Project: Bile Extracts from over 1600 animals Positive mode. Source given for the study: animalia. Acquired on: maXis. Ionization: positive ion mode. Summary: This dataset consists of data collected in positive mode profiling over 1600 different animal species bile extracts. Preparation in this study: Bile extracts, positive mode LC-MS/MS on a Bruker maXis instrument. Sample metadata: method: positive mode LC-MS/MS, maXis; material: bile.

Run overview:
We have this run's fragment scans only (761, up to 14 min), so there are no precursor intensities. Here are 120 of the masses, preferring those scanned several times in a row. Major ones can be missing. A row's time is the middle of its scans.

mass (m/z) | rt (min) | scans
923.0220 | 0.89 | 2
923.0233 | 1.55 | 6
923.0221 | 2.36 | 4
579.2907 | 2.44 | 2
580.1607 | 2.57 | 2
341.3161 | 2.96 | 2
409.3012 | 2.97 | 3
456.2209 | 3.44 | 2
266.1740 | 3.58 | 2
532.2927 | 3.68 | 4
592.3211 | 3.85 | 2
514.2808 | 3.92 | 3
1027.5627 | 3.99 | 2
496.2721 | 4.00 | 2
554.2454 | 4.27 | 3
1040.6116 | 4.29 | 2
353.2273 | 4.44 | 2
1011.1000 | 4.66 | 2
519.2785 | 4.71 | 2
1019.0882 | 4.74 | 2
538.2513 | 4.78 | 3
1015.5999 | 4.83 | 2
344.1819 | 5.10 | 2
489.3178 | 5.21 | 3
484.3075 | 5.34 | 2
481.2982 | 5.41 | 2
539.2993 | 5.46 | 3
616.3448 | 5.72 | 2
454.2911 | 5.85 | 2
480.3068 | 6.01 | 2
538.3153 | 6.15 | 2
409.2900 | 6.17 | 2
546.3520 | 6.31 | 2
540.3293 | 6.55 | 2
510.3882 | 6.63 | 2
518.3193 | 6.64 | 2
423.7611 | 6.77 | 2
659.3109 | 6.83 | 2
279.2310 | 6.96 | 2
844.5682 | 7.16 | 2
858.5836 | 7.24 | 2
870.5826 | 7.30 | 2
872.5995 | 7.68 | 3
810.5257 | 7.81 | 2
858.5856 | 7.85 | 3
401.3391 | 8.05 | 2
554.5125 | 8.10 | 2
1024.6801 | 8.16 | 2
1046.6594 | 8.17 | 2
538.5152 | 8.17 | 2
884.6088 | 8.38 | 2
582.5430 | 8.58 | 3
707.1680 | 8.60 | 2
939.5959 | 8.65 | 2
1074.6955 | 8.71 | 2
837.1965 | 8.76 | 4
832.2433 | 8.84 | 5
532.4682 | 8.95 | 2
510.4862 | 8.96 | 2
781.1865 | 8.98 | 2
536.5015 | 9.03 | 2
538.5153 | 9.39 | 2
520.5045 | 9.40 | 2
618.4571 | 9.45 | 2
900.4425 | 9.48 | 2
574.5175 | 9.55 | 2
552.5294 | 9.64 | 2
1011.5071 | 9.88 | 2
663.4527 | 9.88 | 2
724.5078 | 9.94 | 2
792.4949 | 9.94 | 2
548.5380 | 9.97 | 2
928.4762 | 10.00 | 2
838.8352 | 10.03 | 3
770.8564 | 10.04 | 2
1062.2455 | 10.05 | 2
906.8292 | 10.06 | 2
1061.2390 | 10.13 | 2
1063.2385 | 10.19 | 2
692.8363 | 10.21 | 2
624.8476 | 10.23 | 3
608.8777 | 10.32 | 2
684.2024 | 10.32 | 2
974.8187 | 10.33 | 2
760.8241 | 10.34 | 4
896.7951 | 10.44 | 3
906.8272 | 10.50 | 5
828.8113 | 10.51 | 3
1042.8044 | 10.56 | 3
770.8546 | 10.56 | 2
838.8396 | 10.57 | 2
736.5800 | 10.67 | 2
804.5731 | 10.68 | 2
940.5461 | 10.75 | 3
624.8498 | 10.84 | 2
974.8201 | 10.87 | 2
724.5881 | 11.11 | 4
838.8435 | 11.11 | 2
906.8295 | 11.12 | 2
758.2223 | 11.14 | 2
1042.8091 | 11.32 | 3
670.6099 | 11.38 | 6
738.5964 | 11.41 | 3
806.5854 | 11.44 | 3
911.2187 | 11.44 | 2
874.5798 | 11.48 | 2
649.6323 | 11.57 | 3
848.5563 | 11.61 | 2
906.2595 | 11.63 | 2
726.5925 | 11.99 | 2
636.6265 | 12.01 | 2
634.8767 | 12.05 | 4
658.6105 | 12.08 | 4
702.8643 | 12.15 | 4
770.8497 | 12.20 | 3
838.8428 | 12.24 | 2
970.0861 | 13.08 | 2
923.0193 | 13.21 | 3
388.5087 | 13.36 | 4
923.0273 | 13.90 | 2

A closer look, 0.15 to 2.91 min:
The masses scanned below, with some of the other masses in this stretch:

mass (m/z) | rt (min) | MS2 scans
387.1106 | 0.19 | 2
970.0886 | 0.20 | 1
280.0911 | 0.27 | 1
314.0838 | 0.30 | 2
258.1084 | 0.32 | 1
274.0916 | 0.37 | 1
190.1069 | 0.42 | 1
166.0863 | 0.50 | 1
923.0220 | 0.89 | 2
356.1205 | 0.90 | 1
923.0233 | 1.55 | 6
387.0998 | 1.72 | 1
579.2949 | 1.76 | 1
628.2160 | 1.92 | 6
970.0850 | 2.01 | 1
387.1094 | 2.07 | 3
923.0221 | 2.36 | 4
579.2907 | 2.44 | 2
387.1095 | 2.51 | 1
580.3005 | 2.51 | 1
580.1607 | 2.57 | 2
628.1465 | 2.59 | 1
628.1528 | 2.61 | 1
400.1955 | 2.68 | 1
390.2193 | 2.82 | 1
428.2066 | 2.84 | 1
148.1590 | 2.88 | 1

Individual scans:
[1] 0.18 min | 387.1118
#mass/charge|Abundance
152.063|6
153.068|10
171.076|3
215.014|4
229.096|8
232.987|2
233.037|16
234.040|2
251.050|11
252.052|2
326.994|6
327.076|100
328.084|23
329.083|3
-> Ranked ion formulas (unconfirmed): C18H19N4O4S+, score 0.15. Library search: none.

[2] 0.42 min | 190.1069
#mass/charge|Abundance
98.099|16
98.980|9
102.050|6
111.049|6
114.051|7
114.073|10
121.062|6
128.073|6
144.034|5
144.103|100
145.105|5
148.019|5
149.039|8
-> Composition C8H16NO4+; not identified further. (p = 0.99).
Assigned peaks: 144.103 = C7H14NO2+ (CH2O2 lost)

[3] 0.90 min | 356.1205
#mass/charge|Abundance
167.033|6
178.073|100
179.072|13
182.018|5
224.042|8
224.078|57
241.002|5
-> Ion C13H18N5O7+, likely [M+H]+ of C13H17N5O7; structure open. (p = 0.97).
Assigned peaks: 167.033 = C8H7O4+; 178.073 = C7H8N5O+; 182.018 = C6H4N3O4+; 224.042 = C7H6N5O4+; 224.078 = C8H10N5O3+
Ranked candidates for C13H17N5O7 [M+H]+: CC(Nc1nc(O)c2ncn(C3OC(CO)C(O)C3O)c2n1)C(=O)O (0.41); CC(C(=O)O)C12N=CN(C3OC(CO)C(O)C3O)C1=NC(=N)NC2=O (0.04); something else (0.55)

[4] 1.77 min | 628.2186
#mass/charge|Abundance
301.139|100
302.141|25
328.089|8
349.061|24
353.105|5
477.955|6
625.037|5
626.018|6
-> Ranked ion formulas (unconfirmed): C28H38NO15+, score 0.15. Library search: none.

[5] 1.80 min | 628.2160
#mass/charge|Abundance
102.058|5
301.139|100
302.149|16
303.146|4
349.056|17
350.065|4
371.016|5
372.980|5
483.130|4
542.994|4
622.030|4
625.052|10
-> Ranked ion formulas (unconfirmed): C35H34NO10+, score 0.13. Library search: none.

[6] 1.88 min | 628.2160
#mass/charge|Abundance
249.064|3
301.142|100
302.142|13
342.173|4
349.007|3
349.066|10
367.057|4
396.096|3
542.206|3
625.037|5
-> Ranked ion formulas (unconfirmed): C35H34NO10+, score 0.10. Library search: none.

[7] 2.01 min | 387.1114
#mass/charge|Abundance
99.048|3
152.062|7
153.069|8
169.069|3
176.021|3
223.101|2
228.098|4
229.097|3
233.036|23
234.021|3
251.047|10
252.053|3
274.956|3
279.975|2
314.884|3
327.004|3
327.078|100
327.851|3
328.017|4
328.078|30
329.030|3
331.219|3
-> Ranked ion formulas (unconfirmed): C18H19N4O4S+, score 0.20. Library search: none.

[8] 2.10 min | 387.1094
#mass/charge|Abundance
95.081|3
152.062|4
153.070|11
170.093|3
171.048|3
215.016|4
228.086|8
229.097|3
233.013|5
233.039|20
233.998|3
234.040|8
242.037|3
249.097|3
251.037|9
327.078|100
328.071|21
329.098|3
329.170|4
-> Ranked ion formulas (unconfirmed): C18H19N4O4S+, score 0.16. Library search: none.

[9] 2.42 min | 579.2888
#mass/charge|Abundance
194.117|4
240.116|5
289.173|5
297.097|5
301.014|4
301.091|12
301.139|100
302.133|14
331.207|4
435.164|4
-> Best ion formula, uncertain: C32H44NaO8+. A better scan would help confirm this. (p = 0.88).
Assigned peaks: 301.139 = C16H22NaO4+

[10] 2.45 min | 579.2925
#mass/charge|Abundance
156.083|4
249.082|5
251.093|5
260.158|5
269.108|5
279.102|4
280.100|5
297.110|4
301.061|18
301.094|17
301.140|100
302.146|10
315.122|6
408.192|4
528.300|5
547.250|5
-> Best ion formula, uncertain: C32H44NaO8+. (p = 0.90).
Assigned peaks: 251.093 = C13H15O5+; 301.094 = C13H17O8+

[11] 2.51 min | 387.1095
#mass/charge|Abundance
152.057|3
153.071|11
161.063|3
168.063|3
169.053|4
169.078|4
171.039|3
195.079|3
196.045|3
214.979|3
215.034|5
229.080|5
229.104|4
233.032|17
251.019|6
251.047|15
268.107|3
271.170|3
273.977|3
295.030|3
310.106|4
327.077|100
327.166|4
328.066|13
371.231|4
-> Ranked ion formulas (unconfirmed): C18H19N4O4S+, score 0.13. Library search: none.

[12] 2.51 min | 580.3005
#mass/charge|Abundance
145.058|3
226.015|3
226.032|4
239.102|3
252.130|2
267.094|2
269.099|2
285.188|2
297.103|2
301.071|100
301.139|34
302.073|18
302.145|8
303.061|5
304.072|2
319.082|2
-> Best ion formula, uncertain: C32H44NaO8+. The selected precursor is its M+1 isotope peak. (p = 0.63)

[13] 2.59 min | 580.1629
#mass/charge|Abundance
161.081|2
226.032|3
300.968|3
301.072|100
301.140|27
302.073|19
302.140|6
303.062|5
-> Ranked ion formulas (unconfirmed): C26H30NO14+, score 0.48. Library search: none.

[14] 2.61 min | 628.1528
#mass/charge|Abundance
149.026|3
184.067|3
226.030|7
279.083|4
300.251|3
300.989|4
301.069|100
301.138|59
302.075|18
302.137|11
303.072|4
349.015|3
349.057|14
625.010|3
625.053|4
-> Ranked ion formulas (unconfirmed): C23H36NO15P2+, score 0.16. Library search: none.

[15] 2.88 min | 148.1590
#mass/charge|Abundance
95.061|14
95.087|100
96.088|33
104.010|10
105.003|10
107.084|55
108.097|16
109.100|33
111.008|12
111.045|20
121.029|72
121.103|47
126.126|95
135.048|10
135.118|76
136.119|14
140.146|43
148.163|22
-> Formula: undetermined. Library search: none.

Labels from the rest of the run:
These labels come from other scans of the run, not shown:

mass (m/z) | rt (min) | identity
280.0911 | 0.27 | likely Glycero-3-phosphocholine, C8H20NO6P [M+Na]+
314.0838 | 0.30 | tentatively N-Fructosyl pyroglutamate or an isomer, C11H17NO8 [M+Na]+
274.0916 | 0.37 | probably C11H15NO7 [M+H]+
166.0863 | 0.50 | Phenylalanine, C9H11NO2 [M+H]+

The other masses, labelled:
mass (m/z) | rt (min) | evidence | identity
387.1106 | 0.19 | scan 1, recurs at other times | unknown (perhaps background, or a peak's tail)
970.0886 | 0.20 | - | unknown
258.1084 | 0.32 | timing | probably [M+H]+ of the molecule that gives 280.0911 (likely Glycero-3-phosphocholine)
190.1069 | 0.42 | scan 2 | C8H16NO4+
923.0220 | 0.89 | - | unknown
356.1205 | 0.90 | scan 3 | probably C13H17N5O7 [M+H]+
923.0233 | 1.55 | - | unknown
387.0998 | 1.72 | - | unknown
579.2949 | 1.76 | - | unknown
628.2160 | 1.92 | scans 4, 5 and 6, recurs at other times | unknown (perhaps background, or a peak's tail)
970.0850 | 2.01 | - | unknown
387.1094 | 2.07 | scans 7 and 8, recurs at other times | unknown (perhaps background, or a peak's tail)
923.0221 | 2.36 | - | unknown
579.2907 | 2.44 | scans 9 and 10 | tentatively C32H44NaO8+
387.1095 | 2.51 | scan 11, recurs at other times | unknown (perhaps background, or a peak's tail)
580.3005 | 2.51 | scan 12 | perhaps an isotope peak of C32H44NaO8+
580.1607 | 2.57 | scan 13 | unknown
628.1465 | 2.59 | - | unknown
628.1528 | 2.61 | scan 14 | unknown
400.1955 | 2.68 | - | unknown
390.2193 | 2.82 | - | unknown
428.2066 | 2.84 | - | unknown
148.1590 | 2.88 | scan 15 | unknown

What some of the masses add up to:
- At 0.27 min, 2 masses probably come from one molecule, likely Glycero-3-phosphocholine (C8H20NO6P): 280.0911 [M+Na]+ and 258.1084 [M+H]+.